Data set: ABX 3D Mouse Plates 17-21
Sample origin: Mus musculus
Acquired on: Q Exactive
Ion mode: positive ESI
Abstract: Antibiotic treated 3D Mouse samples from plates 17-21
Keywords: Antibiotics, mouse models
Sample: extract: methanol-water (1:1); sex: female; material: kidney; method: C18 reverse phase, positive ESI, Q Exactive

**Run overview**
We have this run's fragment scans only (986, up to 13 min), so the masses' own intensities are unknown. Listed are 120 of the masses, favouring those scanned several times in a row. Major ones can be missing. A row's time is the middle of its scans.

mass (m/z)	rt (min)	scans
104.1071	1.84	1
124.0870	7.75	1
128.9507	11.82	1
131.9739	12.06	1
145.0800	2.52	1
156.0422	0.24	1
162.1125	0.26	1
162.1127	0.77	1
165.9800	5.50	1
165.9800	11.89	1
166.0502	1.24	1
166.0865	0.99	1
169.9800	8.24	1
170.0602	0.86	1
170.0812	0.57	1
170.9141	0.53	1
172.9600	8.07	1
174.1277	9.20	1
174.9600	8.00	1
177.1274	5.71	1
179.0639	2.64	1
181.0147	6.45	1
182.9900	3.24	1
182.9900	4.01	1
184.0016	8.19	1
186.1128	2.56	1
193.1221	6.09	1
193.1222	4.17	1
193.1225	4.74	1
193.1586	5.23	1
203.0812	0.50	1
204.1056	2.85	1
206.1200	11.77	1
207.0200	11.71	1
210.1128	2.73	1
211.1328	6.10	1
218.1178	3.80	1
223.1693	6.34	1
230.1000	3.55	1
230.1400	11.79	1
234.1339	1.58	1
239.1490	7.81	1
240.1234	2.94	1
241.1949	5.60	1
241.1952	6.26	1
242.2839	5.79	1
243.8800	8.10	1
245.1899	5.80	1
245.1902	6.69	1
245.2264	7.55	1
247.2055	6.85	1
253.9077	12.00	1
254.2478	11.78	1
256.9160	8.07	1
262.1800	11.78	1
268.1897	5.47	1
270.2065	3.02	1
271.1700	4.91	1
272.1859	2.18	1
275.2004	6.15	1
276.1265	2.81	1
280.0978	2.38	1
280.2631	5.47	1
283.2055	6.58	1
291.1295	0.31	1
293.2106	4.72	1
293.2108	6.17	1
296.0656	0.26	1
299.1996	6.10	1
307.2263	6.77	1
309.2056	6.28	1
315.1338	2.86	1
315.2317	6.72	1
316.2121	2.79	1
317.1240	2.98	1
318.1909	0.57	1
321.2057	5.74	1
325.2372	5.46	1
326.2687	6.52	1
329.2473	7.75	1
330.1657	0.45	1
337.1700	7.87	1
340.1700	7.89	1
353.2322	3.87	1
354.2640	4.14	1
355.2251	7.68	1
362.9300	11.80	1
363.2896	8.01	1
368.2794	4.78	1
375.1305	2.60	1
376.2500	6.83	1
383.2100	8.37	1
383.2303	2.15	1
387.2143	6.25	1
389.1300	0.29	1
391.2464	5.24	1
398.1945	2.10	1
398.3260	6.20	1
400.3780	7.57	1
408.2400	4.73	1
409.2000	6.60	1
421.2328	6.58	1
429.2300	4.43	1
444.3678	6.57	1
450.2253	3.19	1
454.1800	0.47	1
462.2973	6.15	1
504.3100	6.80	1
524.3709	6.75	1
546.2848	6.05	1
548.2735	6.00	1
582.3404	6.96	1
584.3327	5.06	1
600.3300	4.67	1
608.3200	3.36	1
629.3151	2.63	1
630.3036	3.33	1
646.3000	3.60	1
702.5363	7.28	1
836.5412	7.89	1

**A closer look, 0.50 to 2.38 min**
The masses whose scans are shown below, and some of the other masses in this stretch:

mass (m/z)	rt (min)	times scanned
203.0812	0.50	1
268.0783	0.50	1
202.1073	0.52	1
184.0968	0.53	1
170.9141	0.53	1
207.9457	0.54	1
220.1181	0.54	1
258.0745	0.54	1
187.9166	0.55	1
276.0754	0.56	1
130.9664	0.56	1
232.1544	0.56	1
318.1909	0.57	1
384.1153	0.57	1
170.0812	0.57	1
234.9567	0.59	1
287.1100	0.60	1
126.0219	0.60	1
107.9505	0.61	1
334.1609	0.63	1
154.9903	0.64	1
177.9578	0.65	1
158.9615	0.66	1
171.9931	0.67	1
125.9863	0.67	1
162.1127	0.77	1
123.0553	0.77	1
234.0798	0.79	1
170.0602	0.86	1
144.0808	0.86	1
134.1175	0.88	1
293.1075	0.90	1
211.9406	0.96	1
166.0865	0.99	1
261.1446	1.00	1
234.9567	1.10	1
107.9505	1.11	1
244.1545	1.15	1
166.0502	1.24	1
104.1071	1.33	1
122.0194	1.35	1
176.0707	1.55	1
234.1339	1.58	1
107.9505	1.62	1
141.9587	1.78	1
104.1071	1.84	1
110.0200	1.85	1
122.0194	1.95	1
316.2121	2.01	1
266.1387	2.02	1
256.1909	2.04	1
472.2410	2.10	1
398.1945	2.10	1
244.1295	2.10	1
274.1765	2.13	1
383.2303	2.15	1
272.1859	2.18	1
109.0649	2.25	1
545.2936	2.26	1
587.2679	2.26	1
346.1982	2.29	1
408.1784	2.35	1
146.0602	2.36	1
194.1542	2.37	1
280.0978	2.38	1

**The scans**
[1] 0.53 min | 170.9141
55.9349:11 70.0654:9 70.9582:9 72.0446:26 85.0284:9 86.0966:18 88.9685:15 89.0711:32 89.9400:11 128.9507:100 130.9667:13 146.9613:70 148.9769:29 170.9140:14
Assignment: Reads as inorganic or metal-containing ion.

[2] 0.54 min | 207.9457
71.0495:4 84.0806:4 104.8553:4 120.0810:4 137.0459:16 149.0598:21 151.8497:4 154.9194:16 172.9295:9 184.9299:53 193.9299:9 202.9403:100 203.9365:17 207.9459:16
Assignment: Reads as inorganic or metal-containing ion.

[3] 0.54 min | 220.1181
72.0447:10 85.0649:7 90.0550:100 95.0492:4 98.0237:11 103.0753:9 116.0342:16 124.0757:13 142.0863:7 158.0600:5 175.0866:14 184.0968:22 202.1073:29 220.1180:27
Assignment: Putatively pantothenic acid (C9H17NO5, [M+H]+): CC(C)(CO)C(O)C(=O)NCCC(=O)O. (Organic oxygen compounds / Organooxygen compounds).
Peaks:
  220.1180 = precursor
  202.1073 = C9H16NO4+ loss of H2O
  184.0968 = C9H14NO3+ loss of 2 H2O
  142.0863 = C7H12NO2+ loss of C2H6O3
  124.0757 = C7H10NO+
  116.0342 = C4H6NO3+
  103.0753 = C5H11O2+
  98.0237 = C4H4NO2+
  95.0492 = C6H7O+
  90.0550 = C3H8NO2+
  85.0649 = C5H9O+
  72.0447 = C3H6NO+

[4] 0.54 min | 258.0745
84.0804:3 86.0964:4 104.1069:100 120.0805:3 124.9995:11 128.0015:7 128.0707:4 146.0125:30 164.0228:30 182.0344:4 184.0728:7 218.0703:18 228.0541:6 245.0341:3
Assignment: Appears at about the same time as scan 3, and together they fit one molecule, C9H17NO5, as [M+H]+ there and [M+K]+ here. The ion is then C9H17KNO5+.
Peaks:
  146.0125 = C7H7KO+•
  124.9995 = C4H6KO2+
  104.1069 = C5H14NO+

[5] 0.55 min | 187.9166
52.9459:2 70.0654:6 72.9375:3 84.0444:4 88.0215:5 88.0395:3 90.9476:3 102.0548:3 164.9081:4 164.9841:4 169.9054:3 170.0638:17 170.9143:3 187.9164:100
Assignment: Reads as inorganic or metal-containing ion. A better scan would help confirm this.

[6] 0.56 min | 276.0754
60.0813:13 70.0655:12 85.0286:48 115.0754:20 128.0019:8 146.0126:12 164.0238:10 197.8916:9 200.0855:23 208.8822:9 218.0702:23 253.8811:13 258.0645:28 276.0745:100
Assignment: Precursor loses H2O to 258.0645. Fragments with one fitting formula: 115.0754 C6H11O2+, 85.0286 C4H5O2+, 70.0655 C4H8N+, 60.0813 C3H10N+. Commonly read as 85.0286 (the acylcarnitine marker), 70.0655 (proline immonium), though other structures fit. No formula scored well. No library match.

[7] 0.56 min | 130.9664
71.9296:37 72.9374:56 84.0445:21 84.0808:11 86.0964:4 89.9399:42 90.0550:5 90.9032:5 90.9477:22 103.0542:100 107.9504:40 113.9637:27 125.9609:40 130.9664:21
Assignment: Likely iron adduct ion: FeC2H5NO2+.

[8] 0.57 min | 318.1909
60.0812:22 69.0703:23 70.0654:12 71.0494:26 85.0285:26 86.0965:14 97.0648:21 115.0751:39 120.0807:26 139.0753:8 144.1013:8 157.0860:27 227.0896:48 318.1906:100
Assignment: Best ion formula, uncertain: C15H28NO6+.
Peaks:
  318.1906 = precursor
  157.0860 = C8H13O3+
  144.1013 = C7H14NO2+
  139.0753 = C8H11O2+
  120.0807 = C8H10N+
  115.0751 = C6H11O2+
  97.0648 = C6H9O+
  86.0965 = C5H12N+
  85.0285 = C4H5O2+
  71.0494 = C4H7O+
  70.0654 = C4H8N+
  69.0703 = C5H9+
  60.0812 = C3H10N+

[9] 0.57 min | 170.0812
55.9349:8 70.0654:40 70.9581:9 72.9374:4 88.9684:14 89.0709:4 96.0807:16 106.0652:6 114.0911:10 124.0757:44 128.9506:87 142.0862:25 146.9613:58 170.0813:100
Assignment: Best ion formula, uncertain: C8H12NO3+.

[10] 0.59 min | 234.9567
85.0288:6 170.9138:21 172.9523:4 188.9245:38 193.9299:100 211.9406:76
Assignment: Reads as inorganic or metal-containing ion.

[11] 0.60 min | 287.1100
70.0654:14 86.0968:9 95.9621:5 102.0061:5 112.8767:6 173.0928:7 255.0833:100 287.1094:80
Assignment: Precursor loses CH4O to 255.0833. Fragments with one fitting formula: 86.0968 C5H12N+, 70.0654 C4H8N+. No formula scored well. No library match.

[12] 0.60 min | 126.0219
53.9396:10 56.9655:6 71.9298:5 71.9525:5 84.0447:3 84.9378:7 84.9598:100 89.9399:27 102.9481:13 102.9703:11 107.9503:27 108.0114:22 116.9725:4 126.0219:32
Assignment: [M+H]+ of C2H7NO3S: Taurine, NCCS(=O)(=O)O. Much of the strong signal is not assigned to this ion.

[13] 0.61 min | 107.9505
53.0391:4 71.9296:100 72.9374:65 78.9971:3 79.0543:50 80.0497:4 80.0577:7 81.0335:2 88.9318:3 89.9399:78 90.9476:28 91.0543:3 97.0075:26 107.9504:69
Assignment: Reads as inorganic or metal-containing ion.

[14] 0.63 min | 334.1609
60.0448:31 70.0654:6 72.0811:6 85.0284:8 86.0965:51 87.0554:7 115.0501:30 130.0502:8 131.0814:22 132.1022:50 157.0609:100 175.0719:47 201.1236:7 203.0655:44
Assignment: [M+H]+ of C13H23N3O7; a weak lead is Ser-Asp-Leu, CC(C)CC(NC(=O)C(CC(=O)O)NC(=O)C(N)CO)C(=O)O or something close to it. Class: Polypeptides.
Structure candidates for C13H23N3O7 [M+H]+, most likely first:
  0.23 Ser-Asp-Leu, CC(C)CC(NC(=O)C(CC(=O)O)NC(=O)C(N)CO)C(=O)O
  0.08 Ser-Asp-Ile, CCC(C)C(NC(=O)C(CC(=O)O)NC(=O)C(N)CO)C(=O)O
  0.69 other
Peaks:
  203.0655 = C7H11N2O5+
  201.1236 = C9H17N2O3+
  175.0719 = C6H11N2O4+
  157.0609 = C6H9N2O3+
  132.1022 = C6H14NO2+
  131.0814 = C5H11N2O2+
  130.0502 = C5H8NO3+
  115.0501 = C4H7N2O2+
  87.0554 = C3H7N2O+
  86.0965 = C5H12N+
  85.0284 = C4H5O2+
  72.0811 = C4H10N+
  70.0654 = C4H8N+
  60.0448 = C2H6NO+

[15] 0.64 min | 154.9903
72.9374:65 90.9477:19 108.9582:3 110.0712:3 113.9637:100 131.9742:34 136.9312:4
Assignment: Reads as inorganic or metal-containing ion.

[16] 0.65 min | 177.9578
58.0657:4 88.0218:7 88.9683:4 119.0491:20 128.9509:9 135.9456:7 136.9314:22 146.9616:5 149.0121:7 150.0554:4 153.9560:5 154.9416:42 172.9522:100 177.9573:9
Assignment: Reads as inorganic or metal-containing ion.

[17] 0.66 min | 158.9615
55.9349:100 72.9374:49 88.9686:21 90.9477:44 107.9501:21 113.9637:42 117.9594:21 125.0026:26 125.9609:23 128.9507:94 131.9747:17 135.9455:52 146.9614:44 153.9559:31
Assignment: Reads as salt cluster ion.

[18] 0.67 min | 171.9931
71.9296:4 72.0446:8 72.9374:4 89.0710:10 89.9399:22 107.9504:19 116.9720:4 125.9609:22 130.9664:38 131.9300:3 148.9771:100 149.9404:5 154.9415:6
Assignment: Reads as inorganic or metal-containing ion.

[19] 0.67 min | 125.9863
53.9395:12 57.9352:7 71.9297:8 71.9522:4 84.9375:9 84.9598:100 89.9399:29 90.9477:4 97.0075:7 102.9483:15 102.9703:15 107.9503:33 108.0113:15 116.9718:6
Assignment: Reads as inorganic or metal-containing ion.

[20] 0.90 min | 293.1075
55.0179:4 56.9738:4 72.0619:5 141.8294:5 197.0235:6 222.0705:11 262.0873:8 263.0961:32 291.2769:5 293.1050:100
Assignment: Precursor loses CH2O to 263.0961. Fragments with one fitting formula: 55.0179 C3H3O+. No formula scored well. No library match.

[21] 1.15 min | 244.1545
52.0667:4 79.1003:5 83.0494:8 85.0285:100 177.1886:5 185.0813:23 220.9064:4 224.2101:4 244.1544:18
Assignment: The ion is C12H22NO4+. Class: Fatty Acyls.
Peaks:
  244.1544 = precursor
  185.0813 = C9H13O4+ loss of C3H9N
  85.0285 = C4H5O2+
  83.0494 = C5H7O+

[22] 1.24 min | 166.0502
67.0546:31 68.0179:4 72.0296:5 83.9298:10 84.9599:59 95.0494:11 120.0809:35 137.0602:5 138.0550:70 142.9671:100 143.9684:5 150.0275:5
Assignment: Best ion formula, uncertain: C8H8NO3+. This spectrum alone may not be enough to confirm it. Much of the strong signal is not assigned to this ion.

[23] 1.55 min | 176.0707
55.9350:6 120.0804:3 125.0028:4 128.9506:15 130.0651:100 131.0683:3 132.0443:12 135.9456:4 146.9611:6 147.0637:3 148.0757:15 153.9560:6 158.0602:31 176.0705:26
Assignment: Likely formula C10H9NO2 ([M+H]+, ion C10H10NO2+).
Structure candidates for C10H9NO2 [M+H]+, most likely first:
  0.07 4,5-dihydro-1H-1-benzazepine-2,3-dione, O=C1CCc2ccccc2NC1=O
  0.03 Indole-3-acetic acid, O=C(O)Cc1c[nH]c2ccccc12
  0.90 other
Peaks:
  176.0705 = precursor
  158.0602 = C10H8NO+ loss of H2O
  148.0757 = C9H10NO+ loss of CO
  132.0443 = C8H6NO+ loss of C2H4O
  130.0651 = C9H8N+ loss of CH2O2

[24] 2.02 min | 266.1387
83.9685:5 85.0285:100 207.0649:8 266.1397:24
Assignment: Best ion formula, uncertain: C14H20NO4+.
Peaks:
  266.1397 = precursor
  207.0649 = C11H11O4+ loss of C3H9N
  85.0285 = C4H5O2+

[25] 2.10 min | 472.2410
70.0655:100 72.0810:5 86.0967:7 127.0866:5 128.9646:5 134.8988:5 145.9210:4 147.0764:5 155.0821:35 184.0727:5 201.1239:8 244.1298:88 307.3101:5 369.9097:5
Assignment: Likely formula C20H33N5O8 ([M+H]+, ion C20H34N5O8+).
Peaks:
  244.1298 = C10H18N3O4+
  201.1239 = C9H17N2O3+
  155.0821 = C7H11N2O2+
  147.0764 = C5H11N2O3+
  127.0866 = C6H11N2O+
  86.0967 = C5H12N+
  72.0810 = C4H10N+
  70.0655 = C4H8N+

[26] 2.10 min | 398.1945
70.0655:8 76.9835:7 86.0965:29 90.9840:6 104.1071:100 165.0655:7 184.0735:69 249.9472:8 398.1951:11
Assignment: Likely formula C16H32NO8P ([M+H]+, ion C16H33NO8P+). Class: Glycerophospholipids.
Structure candidates for C16H32NO8P [M+H]+, most likely first:
  0.16 CCCC(=O)OCC(COP(=O)([O-])OCC[N+](C)(C)C)OC(=O)CCC
  0.07 CCCCCC(=O)OCC(COP(=O)([O-])OCC[N+](C)(C)C)OC(C)=O
  0.77 other
Peaks:
  398.1951 = precursor
  184.0735 = C5H15NO4P+
  104.1071 = C5H14NO+
  86.0965 = C5H12N+
  70.0655 = C4H8N+

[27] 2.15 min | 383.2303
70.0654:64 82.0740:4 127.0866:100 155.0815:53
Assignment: Likely formula C18H30N4O5 ([M+H]+, ion C18H31N4O5+). Class: Polypeptides.
Structure candidates for C18H30N4O5 [M+H]+, most likely first:
  0.10 CC(C)CC(NC(=O)C1CCCN1C(=O)C1CCCN1C(=O)CN)C(=O)O (in silico)
  0.06 CCC(C)C(NC(=O)C1CCCN1C(=O)C1CCCN1C(=O)CN)C(=O)O (in silico)
  0.84 other
Peaks:
  155.0815 = C7H11N2O2+
  127.0866 = C6H11N2O+
  70.0654 = C4H8N+

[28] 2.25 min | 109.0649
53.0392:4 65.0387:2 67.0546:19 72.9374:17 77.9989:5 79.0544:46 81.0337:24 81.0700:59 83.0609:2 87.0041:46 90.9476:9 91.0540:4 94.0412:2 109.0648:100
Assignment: Likely formula C7H8O ([M+H]+, ion C7H9O+).
Structure candidates for C7H8O [M+H]+, most likely first:
  0.06 2-Allylfuran, C=CCc1ccco1
  0.04 3-prop-2-enylfuran, C=CCc1ccoc1
  0.90 other
Peaks:
  109.0648 = precursor
  91.0540 = C7H7+ loss of H2O
  81.0700 = C6H9+ loss of CO
  81.0337 = C5H5O+ loss of C2H4
  79.0544 = C6H7+ loss of CH2O
  67.0546 = C5H7+ loss of C2H2O
  53.0392 = C4H5+ loss of C3H4O

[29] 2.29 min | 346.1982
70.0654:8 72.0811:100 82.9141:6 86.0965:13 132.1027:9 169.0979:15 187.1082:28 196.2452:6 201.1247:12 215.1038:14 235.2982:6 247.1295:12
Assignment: [M+H]+ of C15H27N3O6; a weak lead is Val-Asp-Ile, CCC(C)C(NC(=O)C(CC(=O)O)NC(=O)C(N)C(C)C)C(=O)O or something close to it. Class: Polypeptides.
Structure candidates for C15H27N3O6 [M+H]+, most likely first:
  0.15 Val-Asp-Ile, CCC(C)C(NC(=O)C(CC(=O)O)NC(=O)C(N)C(C)C)C(=O)O
  0.06 Val-Asp-Leu, CC(C)CC(NC(=O)C(CC(=O)O)NC(=O)C(N)C(C)C)C(=O)O
  0.79 other
Peaks:
  247.1295 = C10H19N2O5+ loss of C5H9NO
  187.1082 = C8H15N2O3+
  169.0979 = C8H13N2O2+
  132.1027 = C6H14NO2+
  86.0965 = C5H12N+
  72.0811 = C4H10N+
  70.0654 = C4H8N+

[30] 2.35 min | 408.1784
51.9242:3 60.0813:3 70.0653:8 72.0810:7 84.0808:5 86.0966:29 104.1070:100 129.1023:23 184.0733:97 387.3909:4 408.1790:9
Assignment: Fragments with one fitting formula: 129.1023 C6H13N2O+, 104.1070 C5H14NO+, 86.0966 C5H12N+, 84.0808 C5H10N+, 72.0810 C4H10N+, 70.0653 C4H8N+. Commonly read as 104.1070 (choline), though other structures fit. No formula scored well. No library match.

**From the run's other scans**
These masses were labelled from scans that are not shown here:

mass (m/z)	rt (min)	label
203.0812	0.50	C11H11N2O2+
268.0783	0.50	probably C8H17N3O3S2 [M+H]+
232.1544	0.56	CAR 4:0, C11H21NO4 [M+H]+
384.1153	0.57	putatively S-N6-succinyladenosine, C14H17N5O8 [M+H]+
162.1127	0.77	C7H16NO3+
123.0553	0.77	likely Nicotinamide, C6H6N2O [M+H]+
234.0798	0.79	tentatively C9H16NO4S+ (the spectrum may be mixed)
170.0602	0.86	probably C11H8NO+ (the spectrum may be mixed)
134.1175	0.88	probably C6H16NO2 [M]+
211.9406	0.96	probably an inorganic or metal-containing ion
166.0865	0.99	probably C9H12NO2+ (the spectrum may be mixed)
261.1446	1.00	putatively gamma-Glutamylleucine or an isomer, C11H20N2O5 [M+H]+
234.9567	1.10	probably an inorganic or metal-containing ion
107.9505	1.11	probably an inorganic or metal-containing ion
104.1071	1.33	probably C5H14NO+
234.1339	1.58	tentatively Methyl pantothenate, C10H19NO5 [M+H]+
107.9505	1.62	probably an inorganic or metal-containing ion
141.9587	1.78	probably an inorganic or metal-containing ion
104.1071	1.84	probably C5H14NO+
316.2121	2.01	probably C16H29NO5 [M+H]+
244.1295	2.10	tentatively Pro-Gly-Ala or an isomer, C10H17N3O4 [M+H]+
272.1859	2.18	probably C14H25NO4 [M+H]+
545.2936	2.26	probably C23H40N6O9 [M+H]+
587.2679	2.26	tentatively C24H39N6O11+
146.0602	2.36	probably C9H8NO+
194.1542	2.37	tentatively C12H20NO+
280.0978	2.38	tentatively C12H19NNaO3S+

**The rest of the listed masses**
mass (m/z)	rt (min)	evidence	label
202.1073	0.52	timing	probably [M+H-H2O]+ of the molecule that gives 220.1181 (putatively pantothenic acid)
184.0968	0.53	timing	probably [M+H-2H2O]+ of the molecule that gives 220.1181 (putatively pantothenic acid)
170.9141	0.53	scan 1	probably an inorganic or metal-containing ion
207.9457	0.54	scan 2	probably an inorganic or metal-containing ion
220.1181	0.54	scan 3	putatively pantothenic acid, C9H17NO5 [M+H]+
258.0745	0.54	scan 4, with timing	probably [M+K]+ of the molecule that gives 220.1181 (putatively pantothenic acid)
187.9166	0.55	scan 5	probably an inorganic or metal-containing ion
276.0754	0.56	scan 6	not assigned
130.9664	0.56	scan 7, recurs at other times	probably an iron adduct ion (perhaps background, or a peak's tail)
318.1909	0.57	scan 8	tentatively C15H28NO6+
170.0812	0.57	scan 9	tentatively C8H12NO3+
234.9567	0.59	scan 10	probably an inorganic or metal-containing ion
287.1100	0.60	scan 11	not assigned
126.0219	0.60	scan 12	likely Taurine, C2H7NO3S [M+H]+ (the spectrum may be mixed)
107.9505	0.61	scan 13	probably an inorganic or metal-containing ion
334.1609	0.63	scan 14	tentatively Ser-Asp-Leu or an isomer, C13H23N3O7 [M+H]+
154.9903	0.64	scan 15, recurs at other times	probably an inorganic or metal-containing ion (perhaps background, or a peak's tail)
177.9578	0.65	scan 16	probably an inorganic or metal-containing ion
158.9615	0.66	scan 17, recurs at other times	probably a salt cluster ion (perhaps background, or a peak's tail)
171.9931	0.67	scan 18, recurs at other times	probably an inorganic or metal-containing ion (perhaps background, or a peak's tail)
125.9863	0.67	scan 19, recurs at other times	probably an inorganic or metal-containing ion (perhaps background, or a peak's tail)
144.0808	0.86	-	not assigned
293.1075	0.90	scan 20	not assigned
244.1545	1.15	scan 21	C12H22NO4+
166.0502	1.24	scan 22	tentatively C8H8NO3+ (the spectrum may be mixed)
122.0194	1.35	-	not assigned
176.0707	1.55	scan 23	probably C10H9NO2 [M+H]+
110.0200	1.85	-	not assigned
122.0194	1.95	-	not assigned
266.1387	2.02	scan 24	tentatively C14H20NO4+
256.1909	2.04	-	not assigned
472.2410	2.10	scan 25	probably C20H33N5O8 [M+H]+
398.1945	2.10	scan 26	probably C16H32NO8P [M+H]+
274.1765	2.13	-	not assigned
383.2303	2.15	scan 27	probably C18H30N4O5 [M+H]+
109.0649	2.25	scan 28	probably C7H8O [M+H]+
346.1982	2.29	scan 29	tentatively Val-Asp-Ile or an isomer, C15H27N3O6 [M+H]+
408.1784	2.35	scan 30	not assigned

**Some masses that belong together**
- At 0.54 min, 4 masses probably come from one molecule, putatively pantothenic acid (C9H17NO5): 220.1181 [M+H]+, 258.0745 [M+K]+, 202.1073 [M+H-H2O]+ and 184.0968 [M+H-2H2O]+.